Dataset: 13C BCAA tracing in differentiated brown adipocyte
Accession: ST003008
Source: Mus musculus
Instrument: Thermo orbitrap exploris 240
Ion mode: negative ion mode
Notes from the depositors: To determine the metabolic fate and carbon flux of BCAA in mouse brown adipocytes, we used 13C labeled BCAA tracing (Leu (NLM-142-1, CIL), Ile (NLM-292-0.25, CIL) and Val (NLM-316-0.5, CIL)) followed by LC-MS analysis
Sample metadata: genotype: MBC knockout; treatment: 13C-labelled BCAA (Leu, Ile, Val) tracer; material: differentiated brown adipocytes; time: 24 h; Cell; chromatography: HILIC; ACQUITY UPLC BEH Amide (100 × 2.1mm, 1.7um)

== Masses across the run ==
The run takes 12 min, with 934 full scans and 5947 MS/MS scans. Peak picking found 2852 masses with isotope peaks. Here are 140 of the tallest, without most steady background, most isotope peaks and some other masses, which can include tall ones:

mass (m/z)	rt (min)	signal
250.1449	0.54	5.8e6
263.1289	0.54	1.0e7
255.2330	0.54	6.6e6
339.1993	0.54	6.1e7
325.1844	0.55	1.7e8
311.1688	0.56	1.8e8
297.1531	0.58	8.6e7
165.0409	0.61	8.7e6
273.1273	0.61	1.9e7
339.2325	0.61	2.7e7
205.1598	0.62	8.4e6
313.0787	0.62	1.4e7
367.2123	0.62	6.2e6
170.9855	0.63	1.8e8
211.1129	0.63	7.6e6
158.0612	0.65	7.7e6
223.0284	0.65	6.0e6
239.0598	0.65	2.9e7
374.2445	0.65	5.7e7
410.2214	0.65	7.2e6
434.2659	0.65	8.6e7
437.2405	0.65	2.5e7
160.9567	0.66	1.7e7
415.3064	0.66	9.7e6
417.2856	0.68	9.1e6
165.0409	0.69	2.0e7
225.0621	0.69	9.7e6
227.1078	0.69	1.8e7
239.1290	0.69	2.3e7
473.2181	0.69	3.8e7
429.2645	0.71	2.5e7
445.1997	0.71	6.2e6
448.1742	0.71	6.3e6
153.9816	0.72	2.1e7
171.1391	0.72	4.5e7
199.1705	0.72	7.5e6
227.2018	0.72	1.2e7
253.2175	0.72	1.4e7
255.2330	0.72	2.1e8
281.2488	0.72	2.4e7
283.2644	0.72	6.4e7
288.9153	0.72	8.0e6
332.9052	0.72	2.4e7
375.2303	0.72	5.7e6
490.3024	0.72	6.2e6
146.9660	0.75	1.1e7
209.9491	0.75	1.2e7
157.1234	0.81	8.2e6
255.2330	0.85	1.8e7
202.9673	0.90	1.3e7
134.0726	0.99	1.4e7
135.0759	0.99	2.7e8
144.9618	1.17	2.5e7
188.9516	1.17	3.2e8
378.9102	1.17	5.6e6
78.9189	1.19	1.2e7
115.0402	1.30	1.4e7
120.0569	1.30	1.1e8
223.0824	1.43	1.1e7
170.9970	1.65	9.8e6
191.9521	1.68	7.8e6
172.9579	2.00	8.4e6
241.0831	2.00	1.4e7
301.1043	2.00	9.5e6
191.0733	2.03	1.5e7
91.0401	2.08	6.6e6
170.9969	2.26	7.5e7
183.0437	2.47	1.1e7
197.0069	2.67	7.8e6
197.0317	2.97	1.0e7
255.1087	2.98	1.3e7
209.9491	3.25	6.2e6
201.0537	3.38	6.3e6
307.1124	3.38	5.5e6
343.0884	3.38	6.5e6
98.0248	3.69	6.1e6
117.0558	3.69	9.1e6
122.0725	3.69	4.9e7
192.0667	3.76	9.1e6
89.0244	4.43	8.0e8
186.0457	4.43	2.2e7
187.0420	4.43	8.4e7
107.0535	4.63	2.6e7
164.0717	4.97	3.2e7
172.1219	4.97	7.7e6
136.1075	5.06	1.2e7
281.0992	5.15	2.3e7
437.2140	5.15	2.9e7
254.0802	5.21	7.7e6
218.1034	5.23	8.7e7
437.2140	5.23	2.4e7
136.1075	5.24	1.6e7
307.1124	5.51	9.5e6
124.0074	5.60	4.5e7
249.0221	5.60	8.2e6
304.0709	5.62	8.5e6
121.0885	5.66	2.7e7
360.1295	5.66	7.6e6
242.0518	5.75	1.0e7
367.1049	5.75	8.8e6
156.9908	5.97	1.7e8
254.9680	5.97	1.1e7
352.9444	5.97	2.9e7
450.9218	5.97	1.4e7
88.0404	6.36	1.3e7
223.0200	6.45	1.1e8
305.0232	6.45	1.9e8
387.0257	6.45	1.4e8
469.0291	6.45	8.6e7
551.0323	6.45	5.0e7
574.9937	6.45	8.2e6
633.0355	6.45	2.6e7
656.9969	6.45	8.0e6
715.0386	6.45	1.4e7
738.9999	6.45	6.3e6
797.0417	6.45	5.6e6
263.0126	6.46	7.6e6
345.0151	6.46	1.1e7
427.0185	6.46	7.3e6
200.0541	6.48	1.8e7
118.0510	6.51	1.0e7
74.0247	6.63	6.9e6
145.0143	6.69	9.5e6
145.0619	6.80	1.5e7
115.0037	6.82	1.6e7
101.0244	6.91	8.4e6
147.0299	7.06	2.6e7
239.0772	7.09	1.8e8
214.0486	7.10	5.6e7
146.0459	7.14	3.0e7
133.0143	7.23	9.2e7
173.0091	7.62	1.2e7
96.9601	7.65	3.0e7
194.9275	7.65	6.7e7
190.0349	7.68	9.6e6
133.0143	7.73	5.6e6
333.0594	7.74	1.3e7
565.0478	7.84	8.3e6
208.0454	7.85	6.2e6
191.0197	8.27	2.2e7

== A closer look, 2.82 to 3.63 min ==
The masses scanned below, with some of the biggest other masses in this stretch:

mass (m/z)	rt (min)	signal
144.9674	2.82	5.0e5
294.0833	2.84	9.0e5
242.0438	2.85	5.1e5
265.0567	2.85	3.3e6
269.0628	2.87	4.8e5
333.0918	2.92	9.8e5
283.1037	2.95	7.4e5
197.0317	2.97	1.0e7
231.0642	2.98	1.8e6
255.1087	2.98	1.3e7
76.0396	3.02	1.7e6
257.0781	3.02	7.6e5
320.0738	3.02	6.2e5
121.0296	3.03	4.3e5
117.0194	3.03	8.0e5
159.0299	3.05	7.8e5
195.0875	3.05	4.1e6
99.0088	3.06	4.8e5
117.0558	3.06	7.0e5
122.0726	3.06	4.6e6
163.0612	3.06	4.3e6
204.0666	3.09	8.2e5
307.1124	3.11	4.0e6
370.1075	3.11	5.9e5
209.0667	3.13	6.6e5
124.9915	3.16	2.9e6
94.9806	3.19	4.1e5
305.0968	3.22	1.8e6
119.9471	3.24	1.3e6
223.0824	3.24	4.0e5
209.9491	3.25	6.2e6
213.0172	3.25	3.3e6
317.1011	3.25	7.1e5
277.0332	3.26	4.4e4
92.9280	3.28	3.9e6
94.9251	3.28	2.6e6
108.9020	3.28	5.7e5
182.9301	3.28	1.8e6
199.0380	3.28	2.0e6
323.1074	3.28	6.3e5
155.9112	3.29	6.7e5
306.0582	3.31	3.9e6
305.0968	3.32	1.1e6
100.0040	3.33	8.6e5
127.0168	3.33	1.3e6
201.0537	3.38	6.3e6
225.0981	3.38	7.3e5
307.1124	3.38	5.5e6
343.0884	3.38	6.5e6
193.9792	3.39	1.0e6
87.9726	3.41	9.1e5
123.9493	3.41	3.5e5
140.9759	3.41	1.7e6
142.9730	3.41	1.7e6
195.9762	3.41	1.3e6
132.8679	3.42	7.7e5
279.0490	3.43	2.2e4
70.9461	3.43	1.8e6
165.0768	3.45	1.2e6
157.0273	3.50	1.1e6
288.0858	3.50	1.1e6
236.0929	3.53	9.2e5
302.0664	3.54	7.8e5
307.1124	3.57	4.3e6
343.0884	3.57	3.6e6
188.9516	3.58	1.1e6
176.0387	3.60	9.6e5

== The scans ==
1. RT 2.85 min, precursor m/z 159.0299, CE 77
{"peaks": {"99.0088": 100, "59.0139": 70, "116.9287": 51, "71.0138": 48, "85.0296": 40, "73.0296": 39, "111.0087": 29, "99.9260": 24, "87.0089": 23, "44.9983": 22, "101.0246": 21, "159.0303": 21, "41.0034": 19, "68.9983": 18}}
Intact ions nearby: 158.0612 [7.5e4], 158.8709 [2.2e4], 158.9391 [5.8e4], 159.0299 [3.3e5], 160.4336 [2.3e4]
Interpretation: Composition C6H7O5-; not identified further.
Assigned peaks:
  159.0303: precursor
  111.0087: C5H3O3- (CH4O2 lost)
  101.0246: C4H5O3- (C2H2O2 lost)
  99.0088: C4H3O3- (C2H4O2 lost)
  87.0089: C3H3O3- (C3H4O2 lost)
  85.0296: C4H5O2- (C2H2O3 lost)
  73.0296: C3H5O2- (C3H2O3 lost)
  71.0138: C3H3O2- (C3H4O3 lost)
  68.9983: C3HO2- (C3H6O3 lost)
  59.0139: C2H3O2-
  44.9983: CHO2-
  41.0034: C2HO-

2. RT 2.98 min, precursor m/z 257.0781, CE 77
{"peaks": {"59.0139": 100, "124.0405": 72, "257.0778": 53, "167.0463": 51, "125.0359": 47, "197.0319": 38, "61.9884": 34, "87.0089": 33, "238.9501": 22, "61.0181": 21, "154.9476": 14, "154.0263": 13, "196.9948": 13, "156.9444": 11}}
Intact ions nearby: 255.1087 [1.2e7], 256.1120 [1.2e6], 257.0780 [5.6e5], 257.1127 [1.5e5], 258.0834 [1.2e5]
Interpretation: Composition C10H13N2O6-; not identified further.
Assigned peaks:
  257.0778: precursor
  167.0463: C7H7N2O3- (C3H6O3 lost)
  154.0263: C7H6O4-•
  125.0359: C5H5N2O2-
  124.0405: C6H6NO2-
  87.0089: C3H3O3-
  59.0139: C2H3O2-

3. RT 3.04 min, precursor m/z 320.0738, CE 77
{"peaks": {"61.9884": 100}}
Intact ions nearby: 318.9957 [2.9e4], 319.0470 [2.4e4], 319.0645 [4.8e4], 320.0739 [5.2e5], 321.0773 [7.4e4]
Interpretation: Formula candidates: C10H14N3O9- 0.77. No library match.

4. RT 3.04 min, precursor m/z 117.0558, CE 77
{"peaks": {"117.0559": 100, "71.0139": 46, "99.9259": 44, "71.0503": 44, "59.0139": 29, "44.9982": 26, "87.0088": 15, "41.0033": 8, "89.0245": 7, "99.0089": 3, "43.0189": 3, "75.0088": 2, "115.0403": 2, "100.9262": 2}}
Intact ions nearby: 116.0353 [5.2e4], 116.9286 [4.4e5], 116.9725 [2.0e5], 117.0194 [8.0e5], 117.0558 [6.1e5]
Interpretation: Composition C5H9O3-; not identified further. Class: Fatty Acyls.
Assigned peaks:
  117.0559: precursor
  89.0245: C3H5O3- (C2H4 lost)
  87.0088: C3H3O3- (C2H6 lost)
  75.0088: C2H3O3- (C3H6 lost)
  71.0503: C4H7O- (CH2O2 lost)
  71.0139: C3H3O2- (C2H6O lost)
  59.0139: C2H3O2- (C3H6O lost)
  44.9982: CHO2- (C4H8O lost)
  43.0189: C2H3O- (C3H6O2 lost)
  41.0033: C2HO- (C3H8O2 lost)

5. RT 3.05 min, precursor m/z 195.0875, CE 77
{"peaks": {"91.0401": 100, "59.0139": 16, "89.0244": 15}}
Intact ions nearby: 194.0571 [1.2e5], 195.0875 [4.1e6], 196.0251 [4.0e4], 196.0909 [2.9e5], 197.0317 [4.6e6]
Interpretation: Composition C7H15O6-; not identified further.
Candidates for C7H16O6 [M-H]-, with the chance of each:
  3-(2,3-dihydroxypropoxymethoxy)propane-1,2-diol, OCC(O)COCOCC(O)CO (20%)
  2-(1,3-dihydroxypropan-2-yloxymethoxy)propane-1,3-diol, OCC(CO)OCOC(CO)CO (5%)
  none of these (75%)
Assigned peaks:
  91.0401: C3H7O3-
  89.0244: C3H5O3-
  59.0139: C2H3O2-

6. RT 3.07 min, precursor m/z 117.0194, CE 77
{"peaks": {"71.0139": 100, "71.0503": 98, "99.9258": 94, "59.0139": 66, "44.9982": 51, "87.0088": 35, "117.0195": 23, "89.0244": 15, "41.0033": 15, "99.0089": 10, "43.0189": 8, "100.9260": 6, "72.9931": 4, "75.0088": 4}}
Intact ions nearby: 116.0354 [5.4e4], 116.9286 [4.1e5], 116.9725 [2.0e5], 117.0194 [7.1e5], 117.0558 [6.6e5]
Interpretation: Composition C4H5O4-; not identified further.
Assigned peaks:
  117.0195: precursor
  99.0089: C4H3O3- (H2O lost)
  89.0244: C3H5O3- (CO lost)
  87.0088: C3H3O3- (CH2O lost)
  75.0088: C2H3O3- (C2H2O lost)
  72.9931: C2HO3- (C2H4O lost)
  71.0139: C3H3O2- (CH2O2 lost)
  59.0139: C2H3O2- (C2H2O2 lost)
  44.9982: CHO2- (C3H4O2 lost)
  43.0189: C2H3O- (C2H2O3 lost)
  41.0033: C2HO- (C2H4O3 lost)

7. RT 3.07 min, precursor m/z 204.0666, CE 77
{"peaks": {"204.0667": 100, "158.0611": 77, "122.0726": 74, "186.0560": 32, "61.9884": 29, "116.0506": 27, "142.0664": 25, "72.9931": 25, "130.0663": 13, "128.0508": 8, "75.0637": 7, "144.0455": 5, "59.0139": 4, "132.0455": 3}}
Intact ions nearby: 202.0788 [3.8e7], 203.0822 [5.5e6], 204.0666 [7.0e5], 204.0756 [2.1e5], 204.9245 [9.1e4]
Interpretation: Composition C11H10NO3-; not identified further. Class: Indoles and derivatives.
Assigned peaks:
  204.0667: precursor
  186.0560: C11H8NO2- (H2O lost)
  158.0611: C10H8NO- (CH2O2 lost)
  144.0455: C9H6NO- (C2H4O2 lost)
  142.0664: C10H8N- (CH2O3 lost)
  132.0455: C8H6NO- (C3H4O2 lost)
  130.0663: C9H8N- (C2H2O3 lost)
  128.0508: C9H6N- (C2H4O3 lost)
  116.0506: C8H6N- (C3H4O3 lost)
  72.9931: C2HO3-
  59.0139: C2H3O2-

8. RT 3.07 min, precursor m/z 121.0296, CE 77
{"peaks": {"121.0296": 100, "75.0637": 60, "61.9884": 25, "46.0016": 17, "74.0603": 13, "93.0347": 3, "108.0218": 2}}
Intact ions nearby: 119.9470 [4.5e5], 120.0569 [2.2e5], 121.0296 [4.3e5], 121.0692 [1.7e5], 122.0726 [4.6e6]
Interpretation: Tentative composition C7H5O2-.

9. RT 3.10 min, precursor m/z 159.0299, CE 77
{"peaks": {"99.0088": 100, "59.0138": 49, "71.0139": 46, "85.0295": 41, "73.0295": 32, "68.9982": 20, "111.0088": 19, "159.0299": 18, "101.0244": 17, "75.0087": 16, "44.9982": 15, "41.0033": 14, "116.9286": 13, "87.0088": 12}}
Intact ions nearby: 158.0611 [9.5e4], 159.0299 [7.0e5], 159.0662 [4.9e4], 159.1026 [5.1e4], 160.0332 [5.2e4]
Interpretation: Composition C6H7O5-; not identified further.
Assigned peaks:
  159.0299: precursor
  111.0088: C5H3O3- (CH4O2 lost)
  101.0244: C4H5O3- (C2H2O2 lost)
  99.0088: C4H3O3- (C2H4O2 lost)
  87.0088: C3H3O3- (C3H4O2 lost)
  85.0295: C4H5O2- (C2H2O3 lost)
  75.0087: C2H3O3- (C4H4O2 lost)
  73.0295: C3H5O2- (C3H2O3 lost)
  71.0139: C3H3O2- (C3H4O3 lost)
  68.9982: C3HO2- (C3H6O3 lost)
  59.0138: C2H3O2-
  44.9982: CHO2-
  41.0033: C2HO-

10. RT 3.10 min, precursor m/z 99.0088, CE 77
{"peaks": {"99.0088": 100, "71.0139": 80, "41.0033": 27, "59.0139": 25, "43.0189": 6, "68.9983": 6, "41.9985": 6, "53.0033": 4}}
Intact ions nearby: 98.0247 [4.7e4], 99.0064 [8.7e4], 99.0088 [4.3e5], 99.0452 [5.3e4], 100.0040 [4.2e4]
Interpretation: This mass peaks at the same time as that of scan 1, which has this ion among its fragments, so it may be a piece formed before the scan. Without that clue: Composition C4H3O3-; not identified further.
Assigned peaks:
  99.0088: precursor
  71.0139: C3H3O2- (CO lost)
  68.9983: C3HO2- (CH2O lost)
  53.0033: C3HO- (CH2O2 lost)
  43.0189: C2H3O- (C2O2 lost)
  41.0033: C2HO- (C2H2O2 lost)

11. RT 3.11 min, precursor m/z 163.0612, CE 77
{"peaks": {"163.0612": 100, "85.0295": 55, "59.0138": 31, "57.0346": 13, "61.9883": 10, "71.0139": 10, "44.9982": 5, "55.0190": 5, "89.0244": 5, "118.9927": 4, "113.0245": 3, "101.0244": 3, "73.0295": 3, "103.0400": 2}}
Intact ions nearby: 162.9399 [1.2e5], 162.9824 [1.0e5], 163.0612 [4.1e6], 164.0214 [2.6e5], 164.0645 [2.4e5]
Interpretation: Composition C6H11O5-; not identified further.
Assigned peaks:
  163.0612: precursor
  113.0245: C5H5O3-
  103.0400: C4H7O3- (C2H4O2 lost)
  101.0244: C4H5O3- (C2H6O2 lost)
  89.0244: C3H5O3- (C3H6O2 lost)
  85.0295: C4H5O2- (C2H6O3 lost)
  73.0295: C3H5O2- (C3H6O3 lost)
  71.0139: C3H3O2- (C3H8O3 lost)
  59.0138: C2H3O2-
  57.0346: C3H5O-
  55.0190: C3H3O-
  44.9982: CHO2-

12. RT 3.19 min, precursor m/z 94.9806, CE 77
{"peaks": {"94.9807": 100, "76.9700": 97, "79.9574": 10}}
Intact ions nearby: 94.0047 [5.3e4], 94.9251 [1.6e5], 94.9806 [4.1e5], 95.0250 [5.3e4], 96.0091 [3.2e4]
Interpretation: Composition CH3O3S-; not identified further. Possibly formed in the source.
Assigned peaks:
  94.9807: precursor
  76.9700: CHO2S- (H2O lost)

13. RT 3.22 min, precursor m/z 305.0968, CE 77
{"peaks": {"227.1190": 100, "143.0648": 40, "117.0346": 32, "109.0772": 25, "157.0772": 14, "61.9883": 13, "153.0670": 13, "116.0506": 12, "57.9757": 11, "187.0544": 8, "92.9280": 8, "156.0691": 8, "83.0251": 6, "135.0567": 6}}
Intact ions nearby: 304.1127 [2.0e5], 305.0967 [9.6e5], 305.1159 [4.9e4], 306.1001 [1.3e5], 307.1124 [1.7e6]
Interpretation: Composition C15H17N2O3S-; not identified further.
Assigned peaks:
  227.1190: C14H15N2O- (CH2O2S lost)
  187.0544: C7H11N2O2S-
  157.0772: C10H9N2-
  153.0670: C7H9N2O2-
  143.0648: C6H11N2S-
  135.0567: C7H7N2O-
  117.0346: C8H5O-
  116.0506: C8H6N-
  109.0772: C6H9N2-
  83.0251: C3H3N2O-
  57.9757: CNS-

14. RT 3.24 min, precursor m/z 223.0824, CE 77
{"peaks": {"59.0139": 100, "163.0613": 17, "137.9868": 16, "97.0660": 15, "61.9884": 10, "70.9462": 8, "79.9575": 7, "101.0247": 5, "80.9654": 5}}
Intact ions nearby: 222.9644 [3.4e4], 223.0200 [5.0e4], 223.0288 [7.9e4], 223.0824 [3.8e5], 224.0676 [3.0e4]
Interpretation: Composition C8H15O7-; not identified further. Class: Organooxygen compounds.
Assigned peaks:
  163.0613: C6H11O5- (C2H4O2 lost)
  101.0247: C4H5O3-
  97.0660: C6H9O-
  59.0139: C2H3O2-

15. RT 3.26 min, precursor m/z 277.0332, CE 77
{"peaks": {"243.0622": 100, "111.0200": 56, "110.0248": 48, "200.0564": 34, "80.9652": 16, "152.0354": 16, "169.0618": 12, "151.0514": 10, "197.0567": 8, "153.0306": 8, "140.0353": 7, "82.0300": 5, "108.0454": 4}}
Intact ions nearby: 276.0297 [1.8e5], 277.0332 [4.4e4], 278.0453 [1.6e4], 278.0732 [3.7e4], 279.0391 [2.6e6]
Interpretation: Small ions: 169.0618 C7H9N2O3-, 153.0306 C6H5N2O3-, 140.0353 C6H6NO3-, 111.0200 C4H3N2O2-, 110.0248 C5H4NO2-. No formula scored well. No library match.

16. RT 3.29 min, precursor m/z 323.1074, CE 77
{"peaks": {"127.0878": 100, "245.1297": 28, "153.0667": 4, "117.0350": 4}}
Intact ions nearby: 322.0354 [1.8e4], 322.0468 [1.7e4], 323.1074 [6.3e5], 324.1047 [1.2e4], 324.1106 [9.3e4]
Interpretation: Tentative composition C15H19N2O4S-.
Candidates for C15H20N2O4S [M-H]-, with the chance of each:
  CC(C)(S)C(NC(=O)CNC(=O)Cc1ccccc1)C(=O)O (in silico) (14%)
  none of these (86%)
Assigned peaks:
  245.1297: C14H17N2O2- (CH2O2S lost)
  153.0667: C7H9N2O2-
  127.0878: C6H11N2O-
  117.0350: C8H5O-

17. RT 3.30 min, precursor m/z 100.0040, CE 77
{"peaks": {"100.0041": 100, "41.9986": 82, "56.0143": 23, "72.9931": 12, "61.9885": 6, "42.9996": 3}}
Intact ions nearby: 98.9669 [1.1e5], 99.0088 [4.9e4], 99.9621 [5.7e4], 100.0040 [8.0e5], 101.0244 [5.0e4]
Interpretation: Composition C3H2NO3-; not identified further.
Assigned peaks:
  100.0041: precursor
  72.9931: C2HO3- (HCN lost)
  56.0143: C2H2NO- (CO2 lost)
  41.9986: CNO- (C2H2O2 lost)

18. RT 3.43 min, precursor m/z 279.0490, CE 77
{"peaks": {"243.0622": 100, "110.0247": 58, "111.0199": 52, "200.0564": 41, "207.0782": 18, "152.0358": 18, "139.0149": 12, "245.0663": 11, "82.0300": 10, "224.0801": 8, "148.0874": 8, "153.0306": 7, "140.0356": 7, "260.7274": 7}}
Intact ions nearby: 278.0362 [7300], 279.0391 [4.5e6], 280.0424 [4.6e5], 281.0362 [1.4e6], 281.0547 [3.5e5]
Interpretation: Small ions: 153.0306 C6H5N2O3-, 140.0356 C6H6NO3-, 139.0149 C5H3N2O3-, 111.0199 C4H3N2O2-, 110.0247 C5H4NO2-, 82.0300 C4H4NO-. No formula scored well. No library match. The spectrum may be mixed.

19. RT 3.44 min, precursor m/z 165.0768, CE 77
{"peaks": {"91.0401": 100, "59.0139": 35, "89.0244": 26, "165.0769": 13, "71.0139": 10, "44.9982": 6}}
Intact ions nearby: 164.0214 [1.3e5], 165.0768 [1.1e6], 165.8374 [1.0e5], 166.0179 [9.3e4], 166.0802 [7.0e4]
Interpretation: Composition C6H13O5-; not identified further.
Assigned peaks:
  165.0769: precursor
  91.0401: C3H7O3- (C3H6O2 lost)
  89.0244: C3H5O3- (C3H8O2 lost)
  71.0139: C3H3O2-
  59.0139: C2H3O2-
  44.9982: CHO2-

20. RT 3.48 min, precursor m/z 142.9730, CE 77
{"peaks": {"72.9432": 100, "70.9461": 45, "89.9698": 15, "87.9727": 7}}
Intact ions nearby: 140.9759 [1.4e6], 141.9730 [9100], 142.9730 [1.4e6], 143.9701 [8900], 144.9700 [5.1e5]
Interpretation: Reads as inorganic or metal-containing ion.

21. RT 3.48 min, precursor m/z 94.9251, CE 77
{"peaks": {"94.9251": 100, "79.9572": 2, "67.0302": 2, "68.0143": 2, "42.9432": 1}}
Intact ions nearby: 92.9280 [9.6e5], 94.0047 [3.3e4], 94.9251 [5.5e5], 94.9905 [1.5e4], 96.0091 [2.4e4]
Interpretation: Reads as inorganic or metal-containing ion. A better scan would help confirm this.

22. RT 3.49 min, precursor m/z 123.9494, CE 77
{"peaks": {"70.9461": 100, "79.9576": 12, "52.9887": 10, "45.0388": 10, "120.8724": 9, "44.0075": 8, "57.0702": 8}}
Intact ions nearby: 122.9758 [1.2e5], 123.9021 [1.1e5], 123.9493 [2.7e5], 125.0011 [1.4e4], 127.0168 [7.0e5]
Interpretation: Reads as inorganic or metal-containing ion. A better scan would help confirm this.

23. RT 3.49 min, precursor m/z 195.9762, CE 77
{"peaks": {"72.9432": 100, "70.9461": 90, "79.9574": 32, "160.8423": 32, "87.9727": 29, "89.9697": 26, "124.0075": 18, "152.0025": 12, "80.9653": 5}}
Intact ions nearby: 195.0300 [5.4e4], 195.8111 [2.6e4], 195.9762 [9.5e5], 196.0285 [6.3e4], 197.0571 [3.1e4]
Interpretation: Reads as inorganic or metal-containing ion.

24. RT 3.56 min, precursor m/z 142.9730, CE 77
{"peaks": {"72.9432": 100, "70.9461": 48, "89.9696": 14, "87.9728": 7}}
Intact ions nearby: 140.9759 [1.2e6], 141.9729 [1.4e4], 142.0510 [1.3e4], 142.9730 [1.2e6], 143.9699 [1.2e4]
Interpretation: Reads as inorganic or metal-containing ion.

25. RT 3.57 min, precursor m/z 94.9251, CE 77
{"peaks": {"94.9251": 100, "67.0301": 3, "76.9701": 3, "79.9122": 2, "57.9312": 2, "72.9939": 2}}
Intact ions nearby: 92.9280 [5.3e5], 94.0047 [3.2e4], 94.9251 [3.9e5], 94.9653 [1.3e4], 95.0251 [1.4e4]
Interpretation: Reads as inorganic or metal-containing ion. A better scan would help confirm this.

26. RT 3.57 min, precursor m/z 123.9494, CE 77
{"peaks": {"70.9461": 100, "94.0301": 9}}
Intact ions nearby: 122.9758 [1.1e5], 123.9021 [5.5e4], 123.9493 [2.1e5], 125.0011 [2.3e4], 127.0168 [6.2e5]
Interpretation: Reads as inorganic or metal-containing ion. A better scan would help confirm this.

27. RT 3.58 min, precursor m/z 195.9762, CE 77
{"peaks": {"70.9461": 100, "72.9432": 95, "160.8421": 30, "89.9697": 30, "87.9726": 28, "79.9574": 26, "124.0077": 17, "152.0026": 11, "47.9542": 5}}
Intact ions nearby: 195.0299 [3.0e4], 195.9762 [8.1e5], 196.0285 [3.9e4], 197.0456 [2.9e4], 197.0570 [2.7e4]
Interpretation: Reads as inorganic or metal-containing ion.

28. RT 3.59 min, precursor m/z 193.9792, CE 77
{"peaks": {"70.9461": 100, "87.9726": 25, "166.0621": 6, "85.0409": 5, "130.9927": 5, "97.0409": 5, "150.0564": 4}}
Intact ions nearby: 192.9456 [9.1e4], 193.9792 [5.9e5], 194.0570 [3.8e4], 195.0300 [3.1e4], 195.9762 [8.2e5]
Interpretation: No formula scored well. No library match.

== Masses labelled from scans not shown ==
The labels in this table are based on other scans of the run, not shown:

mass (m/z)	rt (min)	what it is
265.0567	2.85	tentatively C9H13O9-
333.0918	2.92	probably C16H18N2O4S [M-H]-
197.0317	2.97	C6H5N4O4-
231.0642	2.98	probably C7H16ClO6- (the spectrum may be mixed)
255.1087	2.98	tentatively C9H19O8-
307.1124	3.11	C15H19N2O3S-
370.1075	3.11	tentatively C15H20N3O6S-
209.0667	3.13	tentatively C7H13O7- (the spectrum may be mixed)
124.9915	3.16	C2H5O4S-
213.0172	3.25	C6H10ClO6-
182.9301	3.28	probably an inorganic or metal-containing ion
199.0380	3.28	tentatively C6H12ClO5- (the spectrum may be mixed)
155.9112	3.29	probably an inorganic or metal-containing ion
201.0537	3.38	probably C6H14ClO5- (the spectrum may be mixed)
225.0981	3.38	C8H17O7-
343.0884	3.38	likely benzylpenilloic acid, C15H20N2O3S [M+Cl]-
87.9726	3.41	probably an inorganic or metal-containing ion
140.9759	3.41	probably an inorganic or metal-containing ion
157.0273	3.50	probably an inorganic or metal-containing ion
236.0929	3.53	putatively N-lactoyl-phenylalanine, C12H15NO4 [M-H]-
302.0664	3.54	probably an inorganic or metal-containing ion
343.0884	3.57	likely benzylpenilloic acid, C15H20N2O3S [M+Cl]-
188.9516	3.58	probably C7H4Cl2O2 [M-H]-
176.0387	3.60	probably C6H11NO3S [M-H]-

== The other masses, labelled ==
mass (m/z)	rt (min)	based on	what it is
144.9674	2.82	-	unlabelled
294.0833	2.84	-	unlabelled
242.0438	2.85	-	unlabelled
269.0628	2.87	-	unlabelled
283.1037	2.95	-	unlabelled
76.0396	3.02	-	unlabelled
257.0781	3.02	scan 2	C10H13N2O6-
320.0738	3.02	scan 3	unlabelled
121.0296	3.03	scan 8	tentatively C7H5O2-
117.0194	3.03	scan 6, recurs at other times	C4H5O4- (perhaps background, or a peak's tail)
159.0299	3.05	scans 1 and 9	C6H7O5-
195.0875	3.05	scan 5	C7H15O6-
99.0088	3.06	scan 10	C4H3O3-
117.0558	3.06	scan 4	C5H9O3-
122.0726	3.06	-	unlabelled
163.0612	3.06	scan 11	C6H11O5-
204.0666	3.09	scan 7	C11H10NO3-
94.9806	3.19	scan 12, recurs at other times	probably CH3O3S- (perhaps background, or a peak's tail)
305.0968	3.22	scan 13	C15H17N2O3S-
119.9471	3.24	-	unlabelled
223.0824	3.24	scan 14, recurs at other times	C8H15O7- (perhaps background, or a peak's tail)
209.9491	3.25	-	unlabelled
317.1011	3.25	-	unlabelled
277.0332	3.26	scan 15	unlabelled
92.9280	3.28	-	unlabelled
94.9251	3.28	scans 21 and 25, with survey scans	probably an isotope peak of 92.9280
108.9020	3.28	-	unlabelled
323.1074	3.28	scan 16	tentatively C15H19N2O4S-
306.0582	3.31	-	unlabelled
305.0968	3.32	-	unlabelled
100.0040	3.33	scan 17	C3H2NO3-
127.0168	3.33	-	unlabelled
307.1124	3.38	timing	probably [M-H]- of the molecule that gives 343.0884 (likely benzylpenilloic acid)
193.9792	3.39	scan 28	unlabelled
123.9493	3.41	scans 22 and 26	probably an inorganic or metal-containing ion
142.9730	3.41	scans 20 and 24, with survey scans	probably an isotope peak of 140.9759
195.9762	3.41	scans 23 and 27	probably an inorganic or metal-containing ion
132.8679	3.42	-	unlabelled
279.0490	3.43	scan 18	unlabelled
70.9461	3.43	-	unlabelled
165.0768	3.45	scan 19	C6H13O5-
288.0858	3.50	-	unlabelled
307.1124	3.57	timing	probably [M-H]- of the molecule that gives 343.0884 (likely benzylpenilloic acid)

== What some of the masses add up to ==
- At 3.38 min, 2 masses probably come from one molecule, likely benzylpenilloic acid (C15H20N2O3S): 343.0884 [M+Cl]- and 307.1124 [M-H]-.
- At 3.57 min, 2 masses probably come from one molecule, likely benzylpenilloic acid (C15H20N2O3S): 343.0884 [M+Cl]- and 307.1124 [M-H]-.